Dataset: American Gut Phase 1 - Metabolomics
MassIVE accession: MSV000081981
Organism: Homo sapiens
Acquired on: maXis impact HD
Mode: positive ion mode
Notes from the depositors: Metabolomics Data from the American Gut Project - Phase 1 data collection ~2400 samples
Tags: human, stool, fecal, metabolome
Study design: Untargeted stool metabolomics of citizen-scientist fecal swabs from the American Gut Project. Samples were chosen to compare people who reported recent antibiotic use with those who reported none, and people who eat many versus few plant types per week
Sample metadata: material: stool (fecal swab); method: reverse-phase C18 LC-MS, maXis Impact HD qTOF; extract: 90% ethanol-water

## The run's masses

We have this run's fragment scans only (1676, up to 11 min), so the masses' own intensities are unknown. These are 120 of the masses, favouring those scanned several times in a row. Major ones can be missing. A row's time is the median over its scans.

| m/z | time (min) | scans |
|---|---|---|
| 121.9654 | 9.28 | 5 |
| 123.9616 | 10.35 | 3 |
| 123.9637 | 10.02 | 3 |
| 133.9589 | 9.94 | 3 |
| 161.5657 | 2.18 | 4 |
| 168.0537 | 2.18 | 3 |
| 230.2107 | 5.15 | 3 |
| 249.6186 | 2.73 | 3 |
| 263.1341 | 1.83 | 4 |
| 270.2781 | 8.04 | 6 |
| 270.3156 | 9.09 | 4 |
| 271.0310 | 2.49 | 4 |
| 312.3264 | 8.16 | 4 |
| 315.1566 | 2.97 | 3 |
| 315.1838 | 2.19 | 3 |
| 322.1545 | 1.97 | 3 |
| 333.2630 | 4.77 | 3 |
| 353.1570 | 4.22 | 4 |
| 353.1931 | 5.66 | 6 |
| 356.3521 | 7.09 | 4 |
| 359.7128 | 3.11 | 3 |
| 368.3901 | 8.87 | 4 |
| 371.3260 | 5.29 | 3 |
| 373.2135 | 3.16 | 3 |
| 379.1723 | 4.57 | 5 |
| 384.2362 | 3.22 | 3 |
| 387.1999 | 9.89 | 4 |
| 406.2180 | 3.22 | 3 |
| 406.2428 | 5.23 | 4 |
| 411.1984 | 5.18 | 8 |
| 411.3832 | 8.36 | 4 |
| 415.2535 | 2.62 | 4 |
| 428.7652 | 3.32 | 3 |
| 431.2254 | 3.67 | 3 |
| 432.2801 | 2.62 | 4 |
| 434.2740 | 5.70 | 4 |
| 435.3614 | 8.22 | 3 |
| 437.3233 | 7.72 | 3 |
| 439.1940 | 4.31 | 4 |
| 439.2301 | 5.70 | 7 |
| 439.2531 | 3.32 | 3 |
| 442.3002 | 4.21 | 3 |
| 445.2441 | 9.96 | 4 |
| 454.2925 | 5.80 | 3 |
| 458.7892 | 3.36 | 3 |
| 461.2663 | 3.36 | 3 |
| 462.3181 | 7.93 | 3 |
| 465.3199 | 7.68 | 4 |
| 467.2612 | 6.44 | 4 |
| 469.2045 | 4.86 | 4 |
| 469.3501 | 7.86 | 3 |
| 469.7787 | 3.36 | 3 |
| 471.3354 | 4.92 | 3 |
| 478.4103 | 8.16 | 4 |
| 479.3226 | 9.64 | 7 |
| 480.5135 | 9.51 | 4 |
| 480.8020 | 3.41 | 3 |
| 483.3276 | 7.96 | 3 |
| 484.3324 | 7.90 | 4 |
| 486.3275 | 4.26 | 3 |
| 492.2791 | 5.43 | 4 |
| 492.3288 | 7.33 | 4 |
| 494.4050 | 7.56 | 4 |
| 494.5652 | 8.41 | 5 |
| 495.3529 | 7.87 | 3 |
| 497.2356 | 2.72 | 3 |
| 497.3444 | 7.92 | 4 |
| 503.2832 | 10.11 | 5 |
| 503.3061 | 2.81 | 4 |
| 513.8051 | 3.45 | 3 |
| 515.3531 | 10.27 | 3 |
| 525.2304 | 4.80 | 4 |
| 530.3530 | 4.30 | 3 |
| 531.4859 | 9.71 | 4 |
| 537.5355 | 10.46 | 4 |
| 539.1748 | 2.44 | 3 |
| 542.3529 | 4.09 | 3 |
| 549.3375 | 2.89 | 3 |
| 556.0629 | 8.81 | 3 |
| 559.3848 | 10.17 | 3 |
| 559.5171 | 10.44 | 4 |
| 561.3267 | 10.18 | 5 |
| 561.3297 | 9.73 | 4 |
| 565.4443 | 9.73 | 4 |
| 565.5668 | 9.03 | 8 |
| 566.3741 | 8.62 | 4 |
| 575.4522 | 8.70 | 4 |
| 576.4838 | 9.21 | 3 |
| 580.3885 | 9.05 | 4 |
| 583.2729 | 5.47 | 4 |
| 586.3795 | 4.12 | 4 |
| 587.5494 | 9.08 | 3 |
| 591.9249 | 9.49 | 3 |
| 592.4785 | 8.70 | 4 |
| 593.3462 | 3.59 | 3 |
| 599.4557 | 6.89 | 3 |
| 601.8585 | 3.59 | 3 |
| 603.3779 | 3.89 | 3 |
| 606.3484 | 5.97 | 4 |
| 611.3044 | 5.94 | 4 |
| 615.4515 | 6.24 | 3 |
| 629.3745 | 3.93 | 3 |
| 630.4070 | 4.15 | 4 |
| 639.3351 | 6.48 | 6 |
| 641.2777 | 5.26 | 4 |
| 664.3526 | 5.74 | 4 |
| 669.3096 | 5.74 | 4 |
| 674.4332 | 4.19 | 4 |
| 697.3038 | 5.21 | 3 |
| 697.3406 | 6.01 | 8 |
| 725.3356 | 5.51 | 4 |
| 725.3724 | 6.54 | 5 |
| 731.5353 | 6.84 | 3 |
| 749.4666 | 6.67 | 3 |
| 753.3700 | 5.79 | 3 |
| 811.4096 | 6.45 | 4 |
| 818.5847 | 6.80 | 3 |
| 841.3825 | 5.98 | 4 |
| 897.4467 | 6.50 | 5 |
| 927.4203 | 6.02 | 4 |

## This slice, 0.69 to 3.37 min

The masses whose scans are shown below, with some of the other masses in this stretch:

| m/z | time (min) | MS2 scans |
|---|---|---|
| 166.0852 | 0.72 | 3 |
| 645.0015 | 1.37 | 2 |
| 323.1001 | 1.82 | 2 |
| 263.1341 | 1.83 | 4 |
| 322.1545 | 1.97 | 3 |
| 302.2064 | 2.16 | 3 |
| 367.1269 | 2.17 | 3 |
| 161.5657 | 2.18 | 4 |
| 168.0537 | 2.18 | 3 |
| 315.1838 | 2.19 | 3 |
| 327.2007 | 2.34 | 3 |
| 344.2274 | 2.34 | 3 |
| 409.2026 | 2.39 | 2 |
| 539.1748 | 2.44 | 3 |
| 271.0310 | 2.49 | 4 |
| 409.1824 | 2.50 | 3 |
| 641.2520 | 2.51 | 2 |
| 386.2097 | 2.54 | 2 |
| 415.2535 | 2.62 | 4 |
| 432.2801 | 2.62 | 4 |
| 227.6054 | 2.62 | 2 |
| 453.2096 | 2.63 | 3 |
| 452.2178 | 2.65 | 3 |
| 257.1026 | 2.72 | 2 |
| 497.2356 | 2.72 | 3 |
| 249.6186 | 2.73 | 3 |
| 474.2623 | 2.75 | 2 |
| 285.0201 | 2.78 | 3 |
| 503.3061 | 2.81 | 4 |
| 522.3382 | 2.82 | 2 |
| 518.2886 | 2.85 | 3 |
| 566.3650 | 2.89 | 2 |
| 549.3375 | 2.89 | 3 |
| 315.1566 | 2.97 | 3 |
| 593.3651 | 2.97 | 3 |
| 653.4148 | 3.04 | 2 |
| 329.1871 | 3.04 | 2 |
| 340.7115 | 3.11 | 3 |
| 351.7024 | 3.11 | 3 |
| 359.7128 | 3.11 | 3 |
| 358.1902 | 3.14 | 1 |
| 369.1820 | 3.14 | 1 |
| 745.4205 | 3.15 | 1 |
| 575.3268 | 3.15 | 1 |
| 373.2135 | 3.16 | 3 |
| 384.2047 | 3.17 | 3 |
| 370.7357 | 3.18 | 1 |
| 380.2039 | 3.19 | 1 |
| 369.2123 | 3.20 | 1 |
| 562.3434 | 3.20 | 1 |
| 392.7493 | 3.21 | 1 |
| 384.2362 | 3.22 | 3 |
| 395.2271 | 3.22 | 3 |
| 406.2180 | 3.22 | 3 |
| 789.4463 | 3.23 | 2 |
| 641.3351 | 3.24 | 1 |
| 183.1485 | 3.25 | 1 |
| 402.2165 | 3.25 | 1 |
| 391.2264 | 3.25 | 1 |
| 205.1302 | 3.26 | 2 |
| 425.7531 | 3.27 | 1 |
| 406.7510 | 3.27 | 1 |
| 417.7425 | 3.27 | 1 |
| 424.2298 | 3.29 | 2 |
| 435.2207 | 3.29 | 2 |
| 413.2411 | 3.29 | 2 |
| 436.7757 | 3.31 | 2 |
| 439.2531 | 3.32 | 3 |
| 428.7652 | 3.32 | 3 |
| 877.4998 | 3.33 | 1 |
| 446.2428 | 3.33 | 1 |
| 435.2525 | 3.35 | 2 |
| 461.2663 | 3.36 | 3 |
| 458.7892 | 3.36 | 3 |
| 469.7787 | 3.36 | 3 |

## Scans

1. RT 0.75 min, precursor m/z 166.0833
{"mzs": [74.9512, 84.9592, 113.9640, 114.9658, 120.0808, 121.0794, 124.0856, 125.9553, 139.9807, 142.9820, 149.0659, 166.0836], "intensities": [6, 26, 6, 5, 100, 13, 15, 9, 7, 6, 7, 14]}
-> Tentative composition C7H13NNaO2+. A better scan would help confirm this.

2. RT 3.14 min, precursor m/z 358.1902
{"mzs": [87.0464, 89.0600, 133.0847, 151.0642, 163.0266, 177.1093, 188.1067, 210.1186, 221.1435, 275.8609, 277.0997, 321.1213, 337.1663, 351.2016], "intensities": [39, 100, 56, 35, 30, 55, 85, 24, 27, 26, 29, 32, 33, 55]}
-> Small ions: 89.0600 C4H9O2+. Commonly read as 89.0600 (polyethylene glycol unit), though other structures fit.

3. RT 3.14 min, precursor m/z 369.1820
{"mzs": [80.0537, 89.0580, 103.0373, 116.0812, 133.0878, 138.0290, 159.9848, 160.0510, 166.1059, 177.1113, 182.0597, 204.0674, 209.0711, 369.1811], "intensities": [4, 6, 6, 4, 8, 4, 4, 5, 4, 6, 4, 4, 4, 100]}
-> Tentative composition C21H25N2O4+. A better scan would help confirm this.

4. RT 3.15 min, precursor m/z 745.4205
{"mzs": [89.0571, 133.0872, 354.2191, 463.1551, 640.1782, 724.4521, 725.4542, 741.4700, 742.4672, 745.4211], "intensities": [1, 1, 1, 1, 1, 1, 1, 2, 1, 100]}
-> Tentative composition C32H66NaO17+. A better scan would help confirm this.

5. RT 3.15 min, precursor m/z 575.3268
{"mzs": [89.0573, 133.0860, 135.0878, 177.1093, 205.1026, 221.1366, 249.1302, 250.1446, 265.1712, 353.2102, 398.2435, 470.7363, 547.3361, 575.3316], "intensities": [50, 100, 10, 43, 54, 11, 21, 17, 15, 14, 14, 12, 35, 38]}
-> Small ions: 133.0860 C6H13O3+. Commonly read as 133.0860 (polyethylene glycol unit), though other structures fit.

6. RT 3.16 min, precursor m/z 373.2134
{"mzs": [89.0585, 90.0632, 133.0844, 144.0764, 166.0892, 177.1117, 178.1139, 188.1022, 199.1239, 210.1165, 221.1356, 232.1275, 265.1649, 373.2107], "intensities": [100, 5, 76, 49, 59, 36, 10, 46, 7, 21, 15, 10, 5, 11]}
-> Likely magnesium adduct ion: MgC11H33N4O8+.

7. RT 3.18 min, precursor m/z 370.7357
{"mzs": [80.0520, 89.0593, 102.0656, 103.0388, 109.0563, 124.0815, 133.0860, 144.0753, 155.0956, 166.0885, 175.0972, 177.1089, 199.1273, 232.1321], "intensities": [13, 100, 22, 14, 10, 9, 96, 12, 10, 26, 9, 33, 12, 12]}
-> Small ions: 133.0860 C6H13O3+, 103.0388 C4H7O3+, 102.0656 C3H8N3O+, 89.0593 C4H9O2+. Commonly read as 133.0860 (polyethylene glycol unit), 89.0593 (polyethylene glycol unit), though other structures fit.

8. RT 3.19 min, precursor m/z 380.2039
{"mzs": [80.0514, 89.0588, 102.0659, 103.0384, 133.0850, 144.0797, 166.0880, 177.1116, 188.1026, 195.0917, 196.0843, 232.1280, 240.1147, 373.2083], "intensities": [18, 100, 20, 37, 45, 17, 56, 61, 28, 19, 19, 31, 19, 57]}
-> Small ions: 144.0797 C10H10N+, 103.0384 C4H7O3+, 89.0588 C4H9O2+. Commonly read as 89.0588 (polyethylene glycol unit), though other structures fit.

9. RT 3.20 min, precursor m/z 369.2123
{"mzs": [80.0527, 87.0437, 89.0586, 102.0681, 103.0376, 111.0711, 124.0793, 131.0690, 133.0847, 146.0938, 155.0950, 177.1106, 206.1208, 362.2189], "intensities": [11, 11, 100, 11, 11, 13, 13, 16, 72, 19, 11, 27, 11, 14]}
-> Likely magnesium adduct ion: MgC15H36NO5Cl+.

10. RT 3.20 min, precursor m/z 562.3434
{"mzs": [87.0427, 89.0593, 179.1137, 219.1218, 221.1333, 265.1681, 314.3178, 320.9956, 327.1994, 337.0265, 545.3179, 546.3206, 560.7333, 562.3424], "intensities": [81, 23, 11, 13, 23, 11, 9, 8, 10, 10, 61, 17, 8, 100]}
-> C24H52NO13+; most likely C24H48O13 as [M+NH4]+. No structure assigned. A better scan would help confirm this.
Ranked candidates for C24H48O13 [M+NH4]+:
CC(=O)OCCOCCOCCOCCOCCOCCOCCOCCOCCOCCOCCO (in silico): 19%
none of these: 81%
Peaks:
m/z 89.0593 C4H9O2+
m/z 219.1218 C10H19O5+
m/z 221.1333 C17H17+
m/z 265.1681 C15H23NO3+•
m/z 327.1994 C14H31O8+
m/z 545.3179 C24H49O13+
m/z 562.3424 C24H52NO13+ precursor

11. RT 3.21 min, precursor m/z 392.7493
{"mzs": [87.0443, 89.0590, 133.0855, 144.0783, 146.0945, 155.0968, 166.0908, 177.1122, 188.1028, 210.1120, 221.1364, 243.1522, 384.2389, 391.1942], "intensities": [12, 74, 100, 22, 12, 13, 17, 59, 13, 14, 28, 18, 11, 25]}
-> Small ions: 89.0590 C4H9O2+, 87.0443 C4H7O2+. Commonly read as 89.0590 (polyethylene glycol unit), though other structures fit.

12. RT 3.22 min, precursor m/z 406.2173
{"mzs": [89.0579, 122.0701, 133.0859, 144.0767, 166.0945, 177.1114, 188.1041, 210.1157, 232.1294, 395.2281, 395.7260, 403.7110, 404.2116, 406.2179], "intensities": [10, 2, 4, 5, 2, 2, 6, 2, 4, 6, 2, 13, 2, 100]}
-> Likely magnesium adduct ion: MgC16H35N4O4Cl+.

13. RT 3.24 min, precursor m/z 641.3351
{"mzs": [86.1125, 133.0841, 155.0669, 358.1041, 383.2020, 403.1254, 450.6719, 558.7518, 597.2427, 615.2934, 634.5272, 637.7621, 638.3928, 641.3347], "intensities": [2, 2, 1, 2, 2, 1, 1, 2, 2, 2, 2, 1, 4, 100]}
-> Tentative composition C27H54NaO15+. This ion alone may not settle the call.

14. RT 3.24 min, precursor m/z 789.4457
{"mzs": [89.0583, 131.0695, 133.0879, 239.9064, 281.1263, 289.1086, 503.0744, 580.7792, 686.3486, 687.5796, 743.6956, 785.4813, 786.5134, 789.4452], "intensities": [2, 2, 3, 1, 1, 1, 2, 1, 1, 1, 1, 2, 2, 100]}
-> Tentative composition C34H70NaO18+. This ion alone may not settle the call.

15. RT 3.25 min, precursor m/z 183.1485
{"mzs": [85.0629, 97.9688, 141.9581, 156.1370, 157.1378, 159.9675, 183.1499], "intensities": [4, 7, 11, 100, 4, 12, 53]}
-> C10H19N2O+; most likely C10H18N2O as [M+H]+. No structure assigned. A better scan would help confirm this.
Peaks:
m/z 156.1370 C9H18NO+
m/z 183.1499 C10H19N2O+ precursor

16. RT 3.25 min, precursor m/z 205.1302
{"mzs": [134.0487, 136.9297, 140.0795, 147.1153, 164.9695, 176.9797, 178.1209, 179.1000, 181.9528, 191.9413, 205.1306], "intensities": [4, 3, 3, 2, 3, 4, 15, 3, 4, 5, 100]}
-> Appears at about the same time as scan 15, and together they fit one molecule, C10H18N2O, as [M+H]+ there and [M+Na]+ here. That would make the ion C10H18N2NaO+.

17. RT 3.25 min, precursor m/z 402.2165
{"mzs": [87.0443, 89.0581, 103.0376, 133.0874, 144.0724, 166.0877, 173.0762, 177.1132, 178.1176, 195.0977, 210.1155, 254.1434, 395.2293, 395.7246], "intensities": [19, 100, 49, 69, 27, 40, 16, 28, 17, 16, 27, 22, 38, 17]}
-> Likely magnesium adduct ion: MgC12H34N4O9+.

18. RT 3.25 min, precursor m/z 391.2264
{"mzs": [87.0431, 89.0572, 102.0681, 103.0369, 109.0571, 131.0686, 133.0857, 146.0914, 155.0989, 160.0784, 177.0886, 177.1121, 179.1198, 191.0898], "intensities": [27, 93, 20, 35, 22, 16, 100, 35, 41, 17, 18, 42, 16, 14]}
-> Small ions: 146.0914 C5H12N3O2+, 87.0431 C4H7O2+.

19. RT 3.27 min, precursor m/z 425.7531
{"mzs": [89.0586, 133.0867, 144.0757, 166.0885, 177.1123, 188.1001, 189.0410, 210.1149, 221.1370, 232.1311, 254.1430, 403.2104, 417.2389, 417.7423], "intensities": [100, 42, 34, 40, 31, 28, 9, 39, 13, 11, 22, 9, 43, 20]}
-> Small ions: 144.0757 C5H10N3O2+, 133.0867 C6H13O3+, 89.0586 C4H9O2+. Commonly read as 133.0867 (polyethylene glycol unit), 89.0586 (polyethylene glycol unit), though other structures fit.

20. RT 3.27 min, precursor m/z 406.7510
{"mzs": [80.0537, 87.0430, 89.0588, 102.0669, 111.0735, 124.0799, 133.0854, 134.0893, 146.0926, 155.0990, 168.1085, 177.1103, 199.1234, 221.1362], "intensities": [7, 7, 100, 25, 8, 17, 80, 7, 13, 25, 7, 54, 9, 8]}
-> Small ions: 89.0588 C4H9O2+, 87.0430 C4H7O2+. Commonly read as 89.0588 (polyethylene glycol unit), though other structures fit.

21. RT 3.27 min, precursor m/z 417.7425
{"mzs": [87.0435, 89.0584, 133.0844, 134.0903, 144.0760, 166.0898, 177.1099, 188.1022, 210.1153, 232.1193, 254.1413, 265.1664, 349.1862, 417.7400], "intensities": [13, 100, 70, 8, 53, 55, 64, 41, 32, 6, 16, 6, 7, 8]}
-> Small ions: 144.0760 C5H10N3O2+, 87.0435 C4H7O2+.

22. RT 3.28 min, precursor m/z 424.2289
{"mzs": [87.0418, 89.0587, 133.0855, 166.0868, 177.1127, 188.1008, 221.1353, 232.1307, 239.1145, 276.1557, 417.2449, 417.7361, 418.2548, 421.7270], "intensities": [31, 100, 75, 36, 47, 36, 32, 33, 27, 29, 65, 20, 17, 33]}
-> Small ions: 166.0868 C9H12NO2+, 89.0587 C4H9O2+. Commonly read as 89.0587 (polyethylene glycol unit), though other structures fit.

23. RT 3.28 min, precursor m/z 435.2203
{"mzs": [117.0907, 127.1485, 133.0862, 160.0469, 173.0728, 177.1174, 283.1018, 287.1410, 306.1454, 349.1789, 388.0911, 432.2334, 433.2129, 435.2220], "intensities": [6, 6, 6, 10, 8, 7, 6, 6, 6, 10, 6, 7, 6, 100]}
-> Tentative composition C18H36NaO10+. This ion alone may not settle the call.

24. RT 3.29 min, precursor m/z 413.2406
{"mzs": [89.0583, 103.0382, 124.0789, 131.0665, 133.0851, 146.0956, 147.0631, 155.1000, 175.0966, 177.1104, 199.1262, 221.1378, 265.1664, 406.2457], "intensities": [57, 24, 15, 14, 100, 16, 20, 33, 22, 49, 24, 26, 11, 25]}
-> Likely magnesium adduct ion: MgC15H39N3O6S+.

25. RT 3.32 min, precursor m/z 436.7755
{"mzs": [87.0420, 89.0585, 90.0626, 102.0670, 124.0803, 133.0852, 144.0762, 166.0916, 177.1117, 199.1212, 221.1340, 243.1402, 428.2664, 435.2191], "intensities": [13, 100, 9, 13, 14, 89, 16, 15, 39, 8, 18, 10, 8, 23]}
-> Small ions: 144.0762 C5H10N3O2+, 89.0585 C4H9O2+. Commonly read as 89.0585 (polyethylene glycol unit), though other structures fit.

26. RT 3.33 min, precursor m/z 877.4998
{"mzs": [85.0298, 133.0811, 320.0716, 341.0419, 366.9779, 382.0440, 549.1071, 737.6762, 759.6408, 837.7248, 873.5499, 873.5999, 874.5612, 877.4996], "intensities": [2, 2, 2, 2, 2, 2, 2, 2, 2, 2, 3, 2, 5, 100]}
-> Tentative composition C38H78NaO20+. This ion alone may not settle the call.

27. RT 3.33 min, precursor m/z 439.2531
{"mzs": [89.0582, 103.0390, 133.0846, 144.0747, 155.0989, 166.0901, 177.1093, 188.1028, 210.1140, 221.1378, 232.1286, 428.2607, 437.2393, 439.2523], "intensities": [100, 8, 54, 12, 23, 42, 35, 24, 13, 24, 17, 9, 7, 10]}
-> Tentative composition C20H39O10+. This ion alone may not settle the call.

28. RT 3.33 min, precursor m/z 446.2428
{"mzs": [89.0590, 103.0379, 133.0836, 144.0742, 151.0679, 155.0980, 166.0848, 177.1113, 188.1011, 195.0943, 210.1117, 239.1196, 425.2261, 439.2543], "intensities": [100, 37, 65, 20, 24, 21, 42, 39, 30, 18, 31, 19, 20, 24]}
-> Likely magnesium adduct ion: MgC14H38N4O10+.

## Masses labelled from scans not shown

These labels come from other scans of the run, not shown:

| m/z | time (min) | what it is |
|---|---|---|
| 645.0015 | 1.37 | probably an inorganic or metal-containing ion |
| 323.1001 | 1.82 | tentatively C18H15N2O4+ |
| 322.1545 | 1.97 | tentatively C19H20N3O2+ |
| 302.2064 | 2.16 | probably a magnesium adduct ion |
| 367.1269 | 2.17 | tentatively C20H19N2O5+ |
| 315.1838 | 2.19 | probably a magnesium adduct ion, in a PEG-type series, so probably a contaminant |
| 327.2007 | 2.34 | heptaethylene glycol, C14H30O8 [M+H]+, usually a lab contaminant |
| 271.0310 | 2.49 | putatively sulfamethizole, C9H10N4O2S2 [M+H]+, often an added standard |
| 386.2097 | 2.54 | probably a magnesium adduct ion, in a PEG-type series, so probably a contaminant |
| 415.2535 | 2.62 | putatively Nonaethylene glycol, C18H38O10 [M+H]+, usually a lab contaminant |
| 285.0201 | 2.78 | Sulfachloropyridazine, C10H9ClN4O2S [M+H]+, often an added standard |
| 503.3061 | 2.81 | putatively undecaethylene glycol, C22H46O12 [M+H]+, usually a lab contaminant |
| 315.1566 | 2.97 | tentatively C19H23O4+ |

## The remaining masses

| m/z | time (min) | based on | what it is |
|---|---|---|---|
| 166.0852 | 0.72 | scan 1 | tentatively C7H13NNaO2+ |
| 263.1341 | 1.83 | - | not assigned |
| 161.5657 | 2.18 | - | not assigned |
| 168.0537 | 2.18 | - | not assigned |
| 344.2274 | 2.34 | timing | probably [M+NH4]+ of the molecule that gives 327.2007 (heptaethylene glycol), usually a lab contaminant |
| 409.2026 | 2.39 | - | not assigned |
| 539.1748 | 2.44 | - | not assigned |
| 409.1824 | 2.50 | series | probably a PEG-type polymer or detergent, one of a series 44.026 Da apart in neutral mass |
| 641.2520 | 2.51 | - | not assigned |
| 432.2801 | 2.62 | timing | probably [M+NH4]+ of the molecule that gives 415.2535 (putatively Nonaethylene glycol), usually a lab contaminant |
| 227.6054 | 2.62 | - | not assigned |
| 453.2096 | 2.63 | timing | probably [M+K]+ of the molecule that gives 415.2535 (putatively Nonaethylene glycol), usually a lab contaminant |
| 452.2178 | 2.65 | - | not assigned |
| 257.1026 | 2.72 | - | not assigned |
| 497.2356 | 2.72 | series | probably a PEG-type polymer or detergent, one of a series 44.026 Da apart in neutral mass |
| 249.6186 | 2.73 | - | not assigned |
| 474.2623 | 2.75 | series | probably a PEG-type polymer or detergent, one of a series 44.026 Da apart in neutral mass |
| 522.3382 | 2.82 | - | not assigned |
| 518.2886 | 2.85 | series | probably a PEG-type polymer or detergent, one of a series 44.026 Da apart in neutral mass |
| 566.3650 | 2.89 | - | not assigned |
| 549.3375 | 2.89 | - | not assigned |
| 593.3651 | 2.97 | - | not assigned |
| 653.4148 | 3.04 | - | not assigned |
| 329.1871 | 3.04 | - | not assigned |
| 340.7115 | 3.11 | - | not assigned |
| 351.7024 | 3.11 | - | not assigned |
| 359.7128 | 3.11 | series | probably a PEG-type polymer or detergent, one of a series 44.026 Da apart in neutral mass |
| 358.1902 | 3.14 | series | probably a PEG-type polymer or detergent, one of a series 44.026 Da apart in neutral mass |
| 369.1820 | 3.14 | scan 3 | tentatively C21H25N2O4+ |
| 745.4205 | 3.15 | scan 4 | tentatively C32H66NaO17+ |
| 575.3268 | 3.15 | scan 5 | not assigned |
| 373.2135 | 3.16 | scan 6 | probably a magnesium adduct ion |
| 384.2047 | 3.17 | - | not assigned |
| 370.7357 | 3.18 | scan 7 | not assigned |
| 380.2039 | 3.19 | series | probably a PEG-type polymer or detergent, one of a series 44.026 Da apart in neutral mass |
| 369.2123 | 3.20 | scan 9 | probably a magnesium adduct ion, in a PEG-type series, so probably a contaminant |
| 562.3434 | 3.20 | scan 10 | probably C24H48O13 [M+NH4]+ |
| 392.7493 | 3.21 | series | probably a PEG-type polymer or detergent, one of a series 44.026 Da apart in neutral mass |
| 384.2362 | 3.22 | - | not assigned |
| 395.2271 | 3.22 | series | probably a PEG-type polymer or detergent, one of a series 44.026 Da apart in neutral mass |
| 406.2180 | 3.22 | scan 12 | probably a magnesium adduct ion |
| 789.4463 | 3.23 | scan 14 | tentatively C34H70NaO18+ |
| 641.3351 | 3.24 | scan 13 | tentatively C27H54NaO15+ |
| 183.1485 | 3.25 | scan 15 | probably C10H18N2O [M+H]+ |
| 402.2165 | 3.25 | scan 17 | probably a magnesium adduct ion, in a PEG-type series, so probably a contaminant |
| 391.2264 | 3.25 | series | probably a PEG-type polymer or detergent, one of a series 44.026 Da apart in neutral mass |
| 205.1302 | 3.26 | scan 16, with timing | probably [M+Na]+ of the molecule that gives 183.1485 (C10H18N2O) |
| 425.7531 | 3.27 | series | probably a PEG-type polymer or detergent, one of a series 44.026 Da apart in neutral mass |
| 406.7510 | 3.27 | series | probably a PEG-type polymer or detergent, one of a series 44.026 Da apart in neutral mass |
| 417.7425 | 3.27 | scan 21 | not assigned |
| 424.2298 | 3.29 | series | probably a PEG-type polymer or detergent, one of a series 44.026 Da apart in neutral mass |
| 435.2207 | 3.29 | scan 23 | tentatively C18H36NaO10+ |
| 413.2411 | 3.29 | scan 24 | probably a magnesium adduct ion, in a PEG-type series, so probably a contaminant |
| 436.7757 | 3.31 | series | probably a PEG-type polymer or detergent, one of a series 44.026 Da apart in neutral mass |
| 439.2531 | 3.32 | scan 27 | tentatively C20H39O10+, in a PEG-type series, so probably a contaminant |
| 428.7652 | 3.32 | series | probably a PEG-type polymer or detergent, one of a series 44.026 Da apart in neutral mass |
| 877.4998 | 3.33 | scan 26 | tentatively C38H78NaO20+ |
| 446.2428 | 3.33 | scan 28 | probably a magnesium adduct ion, in a PEG-type series, so probably a contaminant |
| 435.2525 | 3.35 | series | probably a PEG-type polymer or detergent, one of a series 44.026 Da apart in neutral mass |
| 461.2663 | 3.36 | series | probably a PEG-type polymer or detergent, one of a series 44.026 Da apart in neutral mass |
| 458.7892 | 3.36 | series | probably a PEG-type polymer or detergent, one of a series 44.026 Da apart in neutral mass |
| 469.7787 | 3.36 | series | probably a PEG-type polymer or detergent, one of a series 44.026 Da apart in neutral mass |

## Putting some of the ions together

- At 2.34 min, 2 masses probably come from one molecule, heptaethylene glycol (C14H30O8), usually a lab contaminant: 327.2007 [M+H]+ and 344.2274 [M+NH4]+.
- At 2.62 min, 3 masses probably come from one molecule, putatively Nonaethylene glycol (C18H38O10), usually a lab contaminant: 415.2535 [M+H]+, 432.2801 [M+NH4]+ and 453.2096 [M+K]+.
- At 3.25 min, 2 masses probably come from one molecule, C10H18N2O: 183.1485 [M+H]+ and 205.1302 [M+Na]+.